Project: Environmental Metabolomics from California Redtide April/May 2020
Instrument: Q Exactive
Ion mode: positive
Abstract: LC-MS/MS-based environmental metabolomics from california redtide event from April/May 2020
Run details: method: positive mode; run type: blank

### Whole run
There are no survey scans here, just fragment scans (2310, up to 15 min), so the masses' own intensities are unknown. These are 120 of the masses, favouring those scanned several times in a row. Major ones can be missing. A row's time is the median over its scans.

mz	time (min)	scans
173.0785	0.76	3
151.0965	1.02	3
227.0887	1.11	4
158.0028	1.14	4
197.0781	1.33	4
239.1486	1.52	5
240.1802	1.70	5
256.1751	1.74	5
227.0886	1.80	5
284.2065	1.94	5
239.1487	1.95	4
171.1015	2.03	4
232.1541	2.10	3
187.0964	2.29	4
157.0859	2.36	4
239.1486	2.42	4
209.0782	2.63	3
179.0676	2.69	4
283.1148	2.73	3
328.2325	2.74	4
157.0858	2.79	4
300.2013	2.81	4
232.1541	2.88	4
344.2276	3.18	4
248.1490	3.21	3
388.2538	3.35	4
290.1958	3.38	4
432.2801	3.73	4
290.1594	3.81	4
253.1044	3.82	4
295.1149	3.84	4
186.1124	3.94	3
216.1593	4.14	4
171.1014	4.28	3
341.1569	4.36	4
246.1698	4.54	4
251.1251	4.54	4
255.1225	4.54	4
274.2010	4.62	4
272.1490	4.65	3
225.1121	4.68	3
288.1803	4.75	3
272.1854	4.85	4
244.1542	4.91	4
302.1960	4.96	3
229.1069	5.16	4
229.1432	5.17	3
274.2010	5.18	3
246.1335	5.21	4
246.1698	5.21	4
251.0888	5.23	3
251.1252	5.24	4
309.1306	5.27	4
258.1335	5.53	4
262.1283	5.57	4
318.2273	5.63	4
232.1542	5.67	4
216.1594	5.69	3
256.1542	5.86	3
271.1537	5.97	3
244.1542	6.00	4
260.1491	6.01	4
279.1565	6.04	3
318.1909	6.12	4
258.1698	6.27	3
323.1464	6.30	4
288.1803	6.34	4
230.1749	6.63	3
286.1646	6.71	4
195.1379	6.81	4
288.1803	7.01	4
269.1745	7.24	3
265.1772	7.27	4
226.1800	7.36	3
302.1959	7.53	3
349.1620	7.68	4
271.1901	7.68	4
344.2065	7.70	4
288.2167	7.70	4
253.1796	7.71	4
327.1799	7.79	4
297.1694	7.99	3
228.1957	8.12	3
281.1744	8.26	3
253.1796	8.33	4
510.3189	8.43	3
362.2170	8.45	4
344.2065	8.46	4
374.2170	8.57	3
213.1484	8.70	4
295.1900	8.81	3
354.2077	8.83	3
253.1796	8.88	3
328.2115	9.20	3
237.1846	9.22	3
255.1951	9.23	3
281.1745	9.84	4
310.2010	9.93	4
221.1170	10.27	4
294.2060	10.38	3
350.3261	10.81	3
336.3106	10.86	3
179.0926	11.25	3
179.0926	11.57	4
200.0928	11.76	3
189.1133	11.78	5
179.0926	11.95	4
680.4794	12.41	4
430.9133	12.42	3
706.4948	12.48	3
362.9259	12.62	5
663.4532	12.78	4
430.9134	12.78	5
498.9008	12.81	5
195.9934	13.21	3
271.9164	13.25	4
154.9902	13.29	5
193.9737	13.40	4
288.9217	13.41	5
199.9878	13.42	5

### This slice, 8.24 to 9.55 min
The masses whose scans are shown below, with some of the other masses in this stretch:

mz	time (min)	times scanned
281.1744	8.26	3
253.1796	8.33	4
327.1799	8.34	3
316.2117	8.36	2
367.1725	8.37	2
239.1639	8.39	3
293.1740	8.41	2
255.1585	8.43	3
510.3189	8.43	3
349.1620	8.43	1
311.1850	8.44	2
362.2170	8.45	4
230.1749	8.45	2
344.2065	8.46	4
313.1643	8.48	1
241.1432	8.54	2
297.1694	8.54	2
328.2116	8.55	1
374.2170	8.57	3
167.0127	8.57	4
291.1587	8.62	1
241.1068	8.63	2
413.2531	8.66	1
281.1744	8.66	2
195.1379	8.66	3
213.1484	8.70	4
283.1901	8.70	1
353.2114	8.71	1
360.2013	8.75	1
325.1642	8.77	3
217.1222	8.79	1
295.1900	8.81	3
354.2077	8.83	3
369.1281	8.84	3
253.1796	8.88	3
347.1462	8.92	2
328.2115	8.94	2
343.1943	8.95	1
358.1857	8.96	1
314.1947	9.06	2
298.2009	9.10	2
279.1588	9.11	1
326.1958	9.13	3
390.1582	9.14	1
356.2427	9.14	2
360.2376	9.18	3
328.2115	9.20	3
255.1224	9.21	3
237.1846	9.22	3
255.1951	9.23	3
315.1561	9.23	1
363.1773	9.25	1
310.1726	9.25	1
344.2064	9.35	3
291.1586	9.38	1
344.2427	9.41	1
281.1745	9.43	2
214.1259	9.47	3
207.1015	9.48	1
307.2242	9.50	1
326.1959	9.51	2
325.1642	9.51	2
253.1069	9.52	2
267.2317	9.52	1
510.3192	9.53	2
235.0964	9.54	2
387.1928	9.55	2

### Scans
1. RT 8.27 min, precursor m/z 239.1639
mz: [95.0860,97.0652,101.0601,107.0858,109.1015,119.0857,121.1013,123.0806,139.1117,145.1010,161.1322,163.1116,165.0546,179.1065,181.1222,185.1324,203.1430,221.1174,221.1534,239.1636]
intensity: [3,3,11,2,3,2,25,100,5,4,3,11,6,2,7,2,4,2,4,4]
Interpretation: C14H23O3+; most likely C14H22O3 as [M+H]+. No structure assigned.
Peaks: m/z 101.0601 C5H9O2+ loss of C9H14O | m/z 139.1117 C9H15O+ loss of C5H8O2 | m/z 163.1116 C11H15O+ loss of C3H8O2 | m/z 181.1222 C11H17O2+ loss of C3H6O | m/z 239.1636 precursor

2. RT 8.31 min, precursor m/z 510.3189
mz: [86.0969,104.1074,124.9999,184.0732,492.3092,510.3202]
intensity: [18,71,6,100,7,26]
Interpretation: Tentatively the lipid LPC 16:1;O (C24H48NO8P, [M+H]+).
Peaks: m/z 86.0969 C5H12N+ | m/z 104.1074 C5H14NO+ | m/z 124.9999 C2H6O4P+ | m/z 184.0732 C5H15NO4P+ | m/z 492.3092 C24H47NO7P+ loss of H2O | m/z 510.3202 precursor

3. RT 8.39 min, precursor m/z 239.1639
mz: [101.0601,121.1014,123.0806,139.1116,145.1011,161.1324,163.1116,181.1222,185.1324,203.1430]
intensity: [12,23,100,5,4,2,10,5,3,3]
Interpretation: C14H23O3+; most likely C14H22O3 as [M+H]+. No structure assigned.
Peaks: m/z 101.0601 C5H9O2+ loss of C9H14O | m/z 139.1116 C9H15O+ loss of C5H8O2 | m/z 163.1116 C11H15O+ loss of C3H8O2 | m/z 181.1222 C11H17O2+ loss of C3H6O

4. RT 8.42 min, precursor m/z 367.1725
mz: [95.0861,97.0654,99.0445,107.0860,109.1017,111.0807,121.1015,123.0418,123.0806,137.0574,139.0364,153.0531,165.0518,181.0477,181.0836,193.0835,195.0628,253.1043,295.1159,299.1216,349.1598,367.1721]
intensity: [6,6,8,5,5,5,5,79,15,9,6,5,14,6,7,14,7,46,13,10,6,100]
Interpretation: Best ion formula, uncertain: C17H28NaO7+.
Peaks: m/z 95.0861 C7H11+ | m/z 97.0654 C6H9O+ | m/z 99.0445 C5H7O2+ | m/z 107.0860 C8H11+ | m/z 109.1017 C8H13+ | m/z 111.0807 C7H11O+ | m/z 123.0418 C5H8NaO2+ | m/z 137.0574 C6H10NaO2+ | m/z 139.0364 C5H8NaO3+ | m/z 153.0531 C6H10NaO3+ | m/z 165.0518 C7H10NaO3+ | m/z 181.0477 C7H10NaO4+ loss of C10H18O3 | m/z 181.0836 C8H14NaO3+ loss of C9H14O4 | m/z 193.0835 C9H14NaO3+ loss of C8H14O4 | m/z 195.0628 C8H12NaO4+ loss of C9H16O3 | m/z 295.1159 C13H20NaO6+ loss of C4H8O | m/z 367.1721 precursor

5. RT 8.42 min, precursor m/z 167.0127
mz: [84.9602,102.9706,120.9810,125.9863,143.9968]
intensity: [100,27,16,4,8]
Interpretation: Likely inorganic or metal-containing ion.

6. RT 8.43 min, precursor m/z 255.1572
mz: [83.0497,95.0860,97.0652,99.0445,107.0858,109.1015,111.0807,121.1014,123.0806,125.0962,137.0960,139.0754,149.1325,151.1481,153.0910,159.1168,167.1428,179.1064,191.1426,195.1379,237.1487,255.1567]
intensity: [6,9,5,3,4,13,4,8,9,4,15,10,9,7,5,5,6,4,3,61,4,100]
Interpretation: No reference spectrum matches. No formula scored well. Neutral losses: C2H4O2 to 195.1379. Fragments with one fitting formula: 151.1481 C11H19+, 149.1325 C11H17+, 125.0962 C8H13O+.

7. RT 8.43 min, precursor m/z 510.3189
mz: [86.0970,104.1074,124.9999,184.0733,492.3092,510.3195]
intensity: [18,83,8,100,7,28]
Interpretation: Tentatively the lipid LPC 16:1;O (C24H48NO8P, [M+H]+).
Peaks: m/z 86.0970 C5H12N+ | m/z 104.1074 C5H14NO+ | m/z 124.9999 C2H6O4P+ | m/z 184.0733 C5H15NO4P+ | m/z 492.3092 C24H47NO7P+ loss of H2O | m/z 510.3195 precursor

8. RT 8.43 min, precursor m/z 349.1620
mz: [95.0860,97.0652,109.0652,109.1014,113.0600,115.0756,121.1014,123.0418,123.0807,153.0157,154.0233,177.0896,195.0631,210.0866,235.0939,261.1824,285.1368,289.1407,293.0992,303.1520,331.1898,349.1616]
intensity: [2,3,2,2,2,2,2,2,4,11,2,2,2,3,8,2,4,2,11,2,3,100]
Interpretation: C17H26NaO6+; most likely C17H26O6 as [M+Na]+. No structure assigned.
Peaks: m/z 95.0860 C7H11+ | m/z 97.0652 C6H9O+ | m/z 109.0652 C7H9O+ | m/z 109.1014 C8H13+ | m/z 113.0600 C6H9O2+ | m/z 115.0756 C6H11O2+ | m/z 123.0418 C5H8NaO2+ | m/z 153.0157 C5H6NaO4+ loss of C12H20O2 | m/z 177.0896 C9H14NaO2+ loss of C8H12O4 | m/z 195.0631 C8H12NaO4+ loss of C9H14O2 | m/z 235.0939 C11H16NaO4+ loss of C6H10O2 | m/z 261.1824 C15H26NaO2+ loss of C2O4 | m/z 349.1616 precursor

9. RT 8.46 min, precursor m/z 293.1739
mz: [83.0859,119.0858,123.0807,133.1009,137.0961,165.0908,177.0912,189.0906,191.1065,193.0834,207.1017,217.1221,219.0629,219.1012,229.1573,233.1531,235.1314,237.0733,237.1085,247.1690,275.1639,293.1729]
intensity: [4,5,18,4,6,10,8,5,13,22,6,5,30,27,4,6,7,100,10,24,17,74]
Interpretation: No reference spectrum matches. No formula scored well. Neutral losses: H2O to 275.1639, CH2O2 to 247.1690.

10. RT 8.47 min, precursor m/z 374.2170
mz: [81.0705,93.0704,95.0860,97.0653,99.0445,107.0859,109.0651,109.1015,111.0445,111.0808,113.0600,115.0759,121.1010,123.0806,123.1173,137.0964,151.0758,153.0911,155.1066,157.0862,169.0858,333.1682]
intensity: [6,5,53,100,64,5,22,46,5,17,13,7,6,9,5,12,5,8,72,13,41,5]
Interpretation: C18H32NO7+; most likely C18H28O7 as [M+NH4]+. No structure assigned.
Peaks: m/z 81.0705 C6H9+ | m/z 93.0704 C7H9+ | m/z 95.0860 C7H11+ | m/z 97.0653 C6H9O+ | m/z 99.0445 C5H7O2+ | m/z 107.0859 C8H11+ | m/z 109.0651 C7H9O+ | m/z 109.1015 C8H13+ | m/z 111.0445 C6H7O2+ | m/z 111.0808 C7H11O+ | m/z 113.0600 C6H9O2+ | m/z 115.0759 C6H11O2+ | m/z 123.1173 C9H15+ | m/z 151.0758 C9H11O2+ | m/z 153.0911 C9H13O2+ | m/z 155.1066 C9H15O2+ | m/z 157.0862 C8H13O3+ | m/z 169.0858 C9H13O3+

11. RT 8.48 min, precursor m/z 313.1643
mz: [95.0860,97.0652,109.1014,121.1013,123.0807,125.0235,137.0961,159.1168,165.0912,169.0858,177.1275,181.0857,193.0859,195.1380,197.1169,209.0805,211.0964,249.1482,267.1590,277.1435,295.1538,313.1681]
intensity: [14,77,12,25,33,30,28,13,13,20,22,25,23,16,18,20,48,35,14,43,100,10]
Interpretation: C16H25O6+; most likely C16H24O6 as [M+H]+. No structure assigned.
Peaks: m/z 95.0860 C7H11+ | m/z 97.0652 C6H9O+ | m/z 109.1014 C8H13+ | m/z 125.0235 C6H5O3+ loss of C10H20O3 | m/z 159.1168 C12H15+ loss of C4H10O6 | m/z 165.0912 C10H13O2+ loss of C6H12O4 | m/z 169.0858 C9H13O3+ loss of C7H12O3 | m/z 177.1275 C12H17O+ loss of C4H8O5 | m/z 181.0857 C10H13O3+ loss of C6H12O3 | m/z 193.0859 C11H13O3+ loss of C5H12O3 | m/z 195.1380 C12H19O2+ loss of C4H6O4 | m/z 197.1169 C11H17O3+ loss of C5H8O3 | m/z 209.0805 C11H13O4+ loss of C5H12O2 | m/z 211.0964 C11H15O4+ loss of C5H10O2 | m/z 267.1590 C15H23O4+ loss of CH2O2 | m/z 277.1435 C16H21O4+ loss of 2 H2O | m/z 313.1681 precursor

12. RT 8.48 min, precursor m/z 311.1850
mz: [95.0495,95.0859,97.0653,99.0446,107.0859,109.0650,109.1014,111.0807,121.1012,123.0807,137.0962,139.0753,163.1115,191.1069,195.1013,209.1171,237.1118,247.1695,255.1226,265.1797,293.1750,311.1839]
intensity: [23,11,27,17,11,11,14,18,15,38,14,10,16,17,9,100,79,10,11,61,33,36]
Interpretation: C17H27O5+; most likely C17H26O5 as [M+H]+. No structure assigned.
Peaks: m/z 95.0495 C6H7O+ | m/z 95.0859 C7H11+ | m/z 97.0653 C6H9O+ | m/z 99.0446 C5H7O2+ | m/z 107.0859 C8H11+ | m/z 109.0650 C7H9O+ | m/z 109.1014 C8H13+ | m/z 111.0807 C7H11O+ | m/z 139.0753 C8H11O2+ loss of C9H16O3 | m/z 163.1115 C11H15O+ loss of C6H12O4 | m/z 191.1069 C12H15O2+ loss of C5H12O3 | m/z 195.1013 C11H15O3+ loss of C6H12O2 | m/z 209.1171 C12H17O3+ loss of C5H10O2 | m/z 247.1695 C16H23O2+ loss of CH2O2 + H2O | m/z 255.1226 C13H19O5+ loss of C4H8 | m/z 265.1797 C16H25O3+ loss of CH2O2 | m/z 293.1750 C17H25O4+ loss of H2O | m/z 311.1839 precursor

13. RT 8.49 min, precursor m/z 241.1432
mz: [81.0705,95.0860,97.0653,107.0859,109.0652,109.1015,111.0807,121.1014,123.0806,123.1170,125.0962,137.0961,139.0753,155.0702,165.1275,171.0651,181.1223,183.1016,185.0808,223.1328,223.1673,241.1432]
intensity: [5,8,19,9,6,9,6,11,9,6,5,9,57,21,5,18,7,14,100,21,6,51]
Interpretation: C13H21O4+; most likely C13H20O4 as [M+H]+. No structure assigned.
Peaks: m/z 81.0705 C6H9+ loss of C7H12O4 | m/z 95.0860 C7H11+ loss of C6H10O4 | m/z 97.0653 C6H9O+ loss of C7H12O3 | m/z 107.0859 C8H11+ loss of C5H10O4 | m/z 109.0652 C7H9O+ loss of C6H12O3 | m/z 109.1015 C8H13+ loss of C5H8O4 | m/z 111.0807 C7H11O+ loss of C6H10O3 | m/z 123.1170 C9H15+ loss of C4H6O4 | m/z 125.0962 C8H13O+ loss of C5H8O3 | m/z 139.0753 C8H11O2+ loss of C5H10O2 | m/z 155.0702 C8H11O3+ loss of C5H10O | m/z 165.1275 C11H17O+ loss of C2H4O3 | m/z 171.0651 C8H11O4+ loss of C5H10 | m/z 181.1223 C11H17O2+ loss of C2H4O2 | m/z 183.1016 C10H15O3+ loss of C3H6O | m/z 185.0808 C9H13O4+ loss of C4H8 | m/z 223.1328 C13H19O3+ loss of H2O | m/z 241.1432 precursor

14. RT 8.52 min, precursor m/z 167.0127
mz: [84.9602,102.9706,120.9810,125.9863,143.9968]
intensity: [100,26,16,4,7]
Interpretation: Likely inorganic or metal-containing ion.

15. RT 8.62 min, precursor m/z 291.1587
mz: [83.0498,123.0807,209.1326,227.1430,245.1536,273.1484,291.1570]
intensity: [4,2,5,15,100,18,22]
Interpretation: C17H23O4+; most likely C17H22O4 as [M+H]+. No structure assigned.
Peaks: m/z 83.0498 C5H7O+ | m/z 209.1326 C16H17+ | m/z 227.1430 C16H19O+ loss of CH2O2 + H2O | m/z 245.1536 C16H21O2+ loss of CH2O2 | m/z 273.1484 C17H21O3+ loss of H2O | m/z 291.1570 precursor

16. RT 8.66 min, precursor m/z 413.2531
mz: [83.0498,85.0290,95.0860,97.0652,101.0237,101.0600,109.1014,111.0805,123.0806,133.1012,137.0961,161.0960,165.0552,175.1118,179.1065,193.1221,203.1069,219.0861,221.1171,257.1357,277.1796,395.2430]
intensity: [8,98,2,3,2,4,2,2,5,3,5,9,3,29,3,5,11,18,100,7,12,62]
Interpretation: C22H37O7+; most likely C22H36O7 as [M+H]+. No structure assigned.
Peaks: m/z 83.0498 C5H7O+ | m/z 85.0290 C4H5O2+ | m/z 101.0600 C5H9O2+ | m/z 161.0960 C11H13O+ | m/z 175.1118 C12H15O+ | m/z 193.1221 C12H17O2+ | m/z 203.1069 C13H15O2+ | m/z 219.0861 C9H15O6+ loss of C13H22O | m/z 221.1171 C13H17O3+ loss of C9H20O4 | m/z 395.2430 C22H35O6+ loss of H2O

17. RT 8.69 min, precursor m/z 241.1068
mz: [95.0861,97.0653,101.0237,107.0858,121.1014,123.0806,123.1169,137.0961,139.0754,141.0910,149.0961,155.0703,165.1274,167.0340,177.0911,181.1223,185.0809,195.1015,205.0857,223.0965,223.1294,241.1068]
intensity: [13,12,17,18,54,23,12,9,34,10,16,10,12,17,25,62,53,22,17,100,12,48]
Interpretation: C12H17O5+; most likely C12H16O5 as [M+H]+. No structure assigned.
Peaks: m/z 95.0861 C7H11+ loss of C5H6O5 | m/z 97.0653 C6H9O+ loss of C6H8O4 | m/z 101.0237 C4H5O3+ loss of C8H12O2 | m/z 107.0858 C8H11+ loss of C4H6O5 | m/z 123.1169 C9H15+ loss of C3H2O5 | m/z 139.0754 C8H11O2+ loss of C4H6O3 | m/z 141.0910 C8H13O2+ loss of C4H4O3 | m/z 149.0961 C10H13O+ loss of C2H4O4 | m/z 155.0703 C8H11O3+ loss of C4H6O2 | m/z 167.0340 C8H7O4+ loss of C4H10O | m/z 177.0911 C11H13O2+ loss of CH2O2 + H2O | m/z 185.0809 C9H13O4+ loss of C3H4O | m/z 195.1015 C11H15O3+ loss of CH2O2 | m/z 205.0857 C12H13O3+ loss of 2 H2O | m/z 223.0965 C12H15O4+ loss of H2O | m/z 241.1068 precursor

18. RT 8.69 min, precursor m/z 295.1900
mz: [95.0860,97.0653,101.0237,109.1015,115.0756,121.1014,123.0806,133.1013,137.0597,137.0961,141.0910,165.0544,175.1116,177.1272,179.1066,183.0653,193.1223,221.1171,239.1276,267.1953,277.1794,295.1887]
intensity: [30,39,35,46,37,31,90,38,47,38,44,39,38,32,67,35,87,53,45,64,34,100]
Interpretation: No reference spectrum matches. No formula scored well. Neutral losses: H2O to 277.1794, CO to 267.1953, C4H8 to 239.1276. Fragments with one fitting formula: 141.0910 C8H13O2+, 133.1013 C10H13+, 115.0756 C6H11O2+, 109.1015 C8H13+, 101.0237 C4H5O3+, 97.0653 C6H9O+, 95.0860 C7H11+.

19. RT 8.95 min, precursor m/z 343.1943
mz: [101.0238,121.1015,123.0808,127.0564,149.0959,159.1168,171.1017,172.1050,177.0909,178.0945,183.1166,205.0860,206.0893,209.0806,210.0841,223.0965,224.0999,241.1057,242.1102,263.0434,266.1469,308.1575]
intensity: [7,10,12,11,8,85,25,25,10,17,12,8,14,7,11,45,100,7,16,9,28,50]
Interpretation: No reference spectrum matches. No formula scored well. Neutral losses: H2O + NH3 to 308.1575. Fragments with one fitting formula: 171.1017 C9H15O3+, 159.1168 C12H15+, 101.0238 C4H5O3+.

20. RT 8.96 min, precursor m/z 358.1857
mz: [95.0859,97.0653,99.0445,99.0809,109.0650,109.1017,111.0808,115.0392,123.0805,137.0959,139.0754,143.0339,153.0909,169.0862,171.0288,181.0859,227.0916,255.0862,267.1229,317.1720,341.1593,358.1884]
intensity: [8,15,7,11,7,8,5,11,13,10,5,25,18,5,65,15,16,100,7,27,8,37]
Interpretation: C17H28NO7+; most likely C17H24O7 as [M+NH4]+. No structure assigned.
Peaks: m/z 95.0859 C7H11+ | m/z 97.0653 C6H9O+ | m/z 99.0445 C5H7O2+ | m/z 99.0809 C6H11O+ | m/z 109.0650 C7H9O+ | m/z 109.1017 C8H13+ | m/z 111.0808 C7H11O+ | m/z 115.0392 C5H7O3+ | m/z 139.0754 C8H11O2+ | m/z 143.0339 C6H7O4+ | m/z 153.0909 C9H13O2+ | m/z 169.0862 C9H13O3+ loss of C8H15NO4 | m/z 171.0288 C7H7O5+ loss of C10H21NO2 | m/z 181.0859 C10H13O3+ loss of C7H15NO4 | m/z 227.0916 C11H15O5+ loss of C6H13NO2 | m/z 255.0862 C12H15O6+ loss of C5H13NO | m/z 267.1229 C14H19O5+ loss of C3H9NO2 | m/z 358.1884 precursor

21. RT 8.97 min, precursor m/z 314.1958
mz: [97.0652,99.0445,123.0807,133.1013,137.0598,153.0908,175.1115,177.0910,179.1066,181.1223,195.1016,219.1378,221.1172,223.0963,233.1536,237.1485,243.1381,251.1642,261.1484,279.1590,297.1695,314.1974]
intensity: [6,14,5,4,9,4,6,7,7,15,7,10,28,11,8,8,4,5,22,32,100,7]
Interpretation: C16H28NO5+; most likely C16H24O5 as [M+NH4]+. No structure assigned.

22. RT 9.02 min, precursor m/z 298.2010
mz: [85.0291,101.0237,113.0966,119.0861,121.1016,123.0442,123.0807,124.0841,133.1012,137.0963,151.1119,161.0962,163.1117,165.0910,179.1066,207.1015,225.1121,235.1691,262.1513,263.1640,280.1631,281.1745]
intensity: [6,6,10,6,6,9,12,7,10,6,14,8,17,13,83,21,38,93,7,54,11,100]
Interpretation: C16H28NO4+; most likely C16H24O4 as [M+NH4]+. No structure assigned.
Peaks: m/z 85.0291 C4H5O2+ | m/z 101.0237 C4H5O3+ loss of C12H23NO | m/z 113.0966 C7H13O+ loss of C9H15NO3 | m/z 119.0861 C9H11+ loss of C7H17NO4 | m/z 123.0442 C7H7O2+ loss of C9H21NO2 | m/z 133.1012 C10H13+ loss of C6H15NO4 | m/z 151.1119 C10H15O+ loss of C6H13NO3 | m/z 161.0962 C11H13O+ | m/z 163.1117 C11H15O+ loss of C5H13NO3 | m/z 165.0910 C10H13O2+ loss of C6H15NO2 | m/z 179.1066 C11H15O2+ loss of C5H13NO2 | m/z 225.1121 C12H17O4+ loss of C4H11N | m/z 235.1691 C15H23O2+ loss of CH5NO2 | m/z 263.1640 C16H23O3+ loss of H2O + NH3

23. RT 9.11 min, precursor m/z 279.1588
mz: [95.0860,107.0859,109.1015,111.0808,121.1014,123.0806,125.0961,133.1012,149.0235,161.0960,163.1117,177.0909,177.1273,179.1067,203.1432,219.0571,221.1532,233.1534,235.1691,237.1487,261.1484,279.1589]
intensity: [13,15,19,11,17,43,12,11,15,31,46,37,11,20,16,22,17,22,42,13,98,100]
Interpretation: C16H23O4+; most likely C16H22O4 as [M+H]+. No structure assigned.
Peaks: m/z 95.0860 C7H11+ loss of C9H12O4 | m/z 107.0859 C8H11+ loss of C8H12O4 | m/z 109.1015 C8H13+ loss of C8H10O4 | m/z 111.0808 C7H11O+ loss of C9H12O3 | m/z 125.0961 C8H13O+ loss of C8H10O3 | m/z 133.1012 C10H13+ loss of C6H10O4 | m/z 149.0235 C8H5O3+ loss of C8H18O | m/z 161.0960 C11H13O+ loss of C5H10O3 | m/z 163.1117 C11H15O+ loss of C5H8O3 | m/z 177.0909 C11H13O2+ loss of C5H10O2 | m/z 177.1273 C12H17O+ loss of C4H6O3 | m/z 179.1067 C11H15O2+ loss of C5H8O2 | m/z 203.1432 C14H19O+ loss of C2H4O3 | m/z 233.1534 C15H21O2+ loss of CH2O2 | m/z 235.1691 C15H23O2+ loss of CO2 | m/z 237.1487 C14H21O3+ loss of C2H2O | m/z 261.1484 C16H21O3+ loss of H2O | m/z 279.1589 precursor

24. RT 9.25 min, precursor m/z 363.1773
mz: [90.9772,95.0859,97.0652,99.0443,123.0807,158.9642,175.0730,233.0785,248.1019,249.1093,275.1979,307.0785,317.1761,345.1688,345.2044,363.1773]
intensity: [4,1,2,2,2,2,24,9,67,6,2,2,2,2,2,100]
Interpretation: C18H28NaO6+; most likely C18H28O6 as [M+Na]+. No structure assigned.
Peaks: m/z 175.0730 C9H12NaO2+ loss of C9H16O4 | m/z 233.0785 C11H14NaO4+ loss of C7H14O2 | m/z 248.1019 C12H17NaO4+• | m/z 363.1773 precursor

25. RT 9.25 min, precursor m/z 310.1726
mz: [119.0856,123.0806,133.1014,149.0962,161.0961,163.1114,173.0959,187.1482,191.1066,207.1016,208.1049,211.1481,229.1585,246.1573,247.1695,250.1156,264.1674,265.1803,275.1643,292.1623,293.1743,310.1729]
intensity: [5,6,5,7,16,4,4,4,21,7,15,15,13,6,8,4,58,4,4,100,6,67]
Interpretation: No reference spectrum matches. No formula scored well. Neutral losses: H2O to 292.1623, CH2O2 to 264.1674.

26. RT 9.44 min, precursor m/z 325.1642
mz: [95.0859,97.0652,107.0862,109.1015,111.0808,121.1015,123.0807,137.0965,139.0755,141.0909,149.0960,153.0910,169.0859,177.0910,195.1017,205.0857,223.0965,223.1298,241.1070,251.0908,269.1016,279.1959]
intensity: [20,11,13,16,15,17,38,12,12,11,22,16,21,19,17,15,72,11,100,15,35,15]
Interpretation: C17H25O6+; most likely C17H24O6 as [M+H]+. No structure assigned.
Peaks: m/z 95.0859 C7H11+ | m/z 97.0652 C6H9O+ | m/z 107.0862 C8H11+ | m/z 109.1015 C8H13+ | m/z 111.0808 C7H11O+ | m/z 139.0755 C8H11O2+ loss of C9H14O4 | m/z 141.0909 C8H13O2+ loss of C9H12O4 | m/z 149.0960 C10H13O+ loss of C7H12O5 | m/z 153.0910 C9H13O2+ loss of C8H12O4 | m/z 169.0859 C9H13O3+ loss of C8H12O3 | m/z 177.0910 C11H13O2+ loss of C6H12O4 | m/z 195.1017 C11H15O3+ loss of C6H10O3 | m/z 205.0857 C12H13O3+ loss of C5H12O3 | m/z 223.0965 C12H15O4+ loss of C5H10O2 | m/z 241.1070 C12H17O5+ loss of C5H8O

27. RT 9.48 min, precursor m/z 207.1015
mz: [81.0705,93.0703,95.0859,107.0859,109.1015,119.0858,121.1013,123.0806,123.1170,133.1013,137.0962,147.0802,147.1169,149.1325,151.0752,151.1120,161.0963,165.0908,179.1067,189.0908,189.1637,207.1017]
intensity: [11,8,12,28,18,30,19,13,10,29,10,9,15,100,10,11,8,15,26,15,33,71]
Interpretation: The ion is C12H15O3+.
Peaks: m/z 81.0705 C6H9+ loss of C6H6O3 | m/z 93.0703 C7H9+ loss of C5H6O3 | m/z 95.0859 C7H11+ loss of C5H4O3 | m/z 107.0859 C8H11+ loss of C4H4O3 | m/z 109.1015 C8H13+ loss of C4H2O3 | m/z 119.0858 C9H11+ loss of C3H4O3 | m/z 123.1170 C9H15+ loss of C3O3 | m/z 133.1013 C10H13+ loss of C2H2O3 | m/z 147.0802 C10H11O+ loss of C2H4O2 | m/z 151.0752 C9H11O2+ loss of C3H4O | m/z 151.1120 C10H15O+ loss of C2O2 | m/z 161.0963 C11H13O+ loss of CH2O2 | m/z 165.0908 C10H13O2+ loss of C2H2O | m/z 179.1067 C11H15O2+ loss of CO | m/z 189.0908 C12H13O2+ loss of H2O | m/z 207.1017 precursor

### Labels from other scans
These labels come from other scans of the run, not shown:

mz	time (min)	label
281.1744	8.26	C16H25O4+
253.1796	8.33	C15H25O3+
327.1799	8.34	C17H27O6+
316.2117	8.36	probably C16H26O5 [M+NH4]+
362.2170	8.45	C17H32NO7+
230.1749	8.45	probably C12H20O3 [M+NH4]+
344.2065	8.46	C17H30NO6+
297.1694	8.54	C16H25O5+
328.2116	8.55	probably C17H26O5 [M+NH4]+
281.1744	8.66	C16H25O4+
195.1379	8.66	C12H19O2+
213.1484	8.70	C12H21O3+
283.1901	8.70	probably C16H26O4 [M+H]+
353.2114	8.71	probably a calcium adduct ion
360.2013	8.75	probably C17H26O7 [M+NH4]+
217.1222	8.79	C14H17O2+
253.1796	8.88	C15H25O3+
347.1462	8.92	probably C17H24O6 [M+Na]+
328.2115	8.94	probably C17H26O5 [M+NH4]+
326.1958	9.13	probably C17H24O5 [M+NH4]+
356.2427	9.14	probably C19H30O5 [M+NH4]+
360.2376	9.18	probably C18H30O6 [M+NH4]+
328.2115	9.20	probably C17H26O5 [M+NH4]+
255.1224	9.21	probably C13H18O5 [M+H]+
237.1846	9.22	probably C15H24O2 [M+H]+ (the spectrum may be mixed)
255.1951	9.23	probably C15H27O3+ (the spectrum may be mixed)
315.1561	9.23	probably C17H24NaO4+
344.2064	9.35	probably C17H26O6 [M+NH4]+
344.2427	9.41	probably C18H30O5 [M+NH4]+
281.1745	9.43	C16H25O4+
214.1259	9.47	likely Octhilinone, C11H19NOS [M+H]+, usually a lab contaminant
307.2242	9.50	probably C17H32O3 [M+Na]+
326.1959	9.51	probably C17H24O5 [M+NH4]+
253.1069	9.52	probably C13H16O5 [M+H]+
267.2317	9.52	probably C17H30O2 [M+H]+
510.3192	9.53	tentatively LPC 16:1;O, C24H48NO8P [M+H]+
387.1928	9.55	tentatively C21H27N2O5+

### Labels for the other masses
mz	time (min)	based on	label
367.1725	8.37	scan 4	tentatively C17H28NaO7+
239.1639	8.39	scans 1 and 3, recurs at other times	probably C14H22O3 [M+H]+ (perhaps background, or a peak's tail)
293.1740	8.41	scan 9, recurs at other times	unknown (perhaps background, or a peak's tail)
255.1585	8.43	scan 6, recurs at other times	unknown (perhaps background, or a peak's tail)
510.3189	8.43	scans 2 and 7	tentatively LPC 16:1;O, C24H48NO8P [M+H]+
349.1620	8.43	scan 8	probably C17H26O6 [M+Na]+
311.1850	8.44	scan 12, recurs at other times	probably C17H26O5 [M+H]+ (perhaps background, or a peak's tail)
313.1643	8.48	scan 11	probably C16H24O6 [M+H]+
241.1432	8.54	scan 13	probably C13H20O4 [M+H]+
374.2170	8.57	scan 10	probably C18H28O7 [M+NH4]+
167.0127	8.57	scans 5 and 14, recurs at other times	probably an inorganic or metal-containing ion (perhaps background, or a peak's tail)
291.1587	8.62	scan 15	probably C17H22O4 [M+H]+
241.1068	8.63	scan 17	probably C12H16O5 [M+H]+
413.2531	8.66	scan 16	probably C22H36O7 [M+H]+
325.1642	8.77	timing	probably [M+H-H2O]+ of the molecule that gives 360.2013 (C17H26O7)
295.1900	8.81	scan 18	unknown
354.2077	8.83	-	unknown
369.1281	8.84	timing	probably [M+2Na-H]+ of the molecule that gives 347.1462 (C17H24O6)
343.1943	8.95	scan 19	unknown
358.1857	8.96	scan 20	probably C17H24O7 [M+NH4]+
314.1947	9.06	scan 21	probably C16H24O5 [M+NH4]+
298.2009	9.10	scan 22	probably C16H24O4 [M+NH4]+
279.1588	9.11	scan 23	probably C16H22O4 [M+H]+
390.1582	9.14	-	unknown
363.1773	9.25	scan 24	probably C18H28O6 [M+Na]+
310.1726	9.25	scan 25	unknown
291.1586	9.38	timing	probably [M+H-2H2O]+ of the molecule that gives 344.2064 (C17H26O6)
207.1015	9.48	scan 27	C12H15O3+
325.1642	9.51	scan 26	probably C17H24O6 [M+H]+
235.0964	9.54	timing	probably [M+H-H2O]+ of the molecule that gives 253.1069 (C13H16O5)

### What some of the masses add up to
- At 8.75 min, 2 masses probably come from one molecule, C17H26O7: 360.2013 [M+NH4]+ and 325.1642 [M+H-H2O]+.
- At 8.92 min, 2 masses probably come from one molecule, C17H24O6: 347.1462 [M+Na]+ and 369.1281 [M+2Na-H]+.
- At 9.35 min, 2 masses probably come from one molecule, C17H26O6: 344.2064 [M+NH4]+ and 291.1586 [M+H-2H2O]+.
- At 9.52 min, 2 masses probably come from one molecule, C13H16O5: 253.1069 [M+H]+ and 235.0964 [M+H-H2O]+.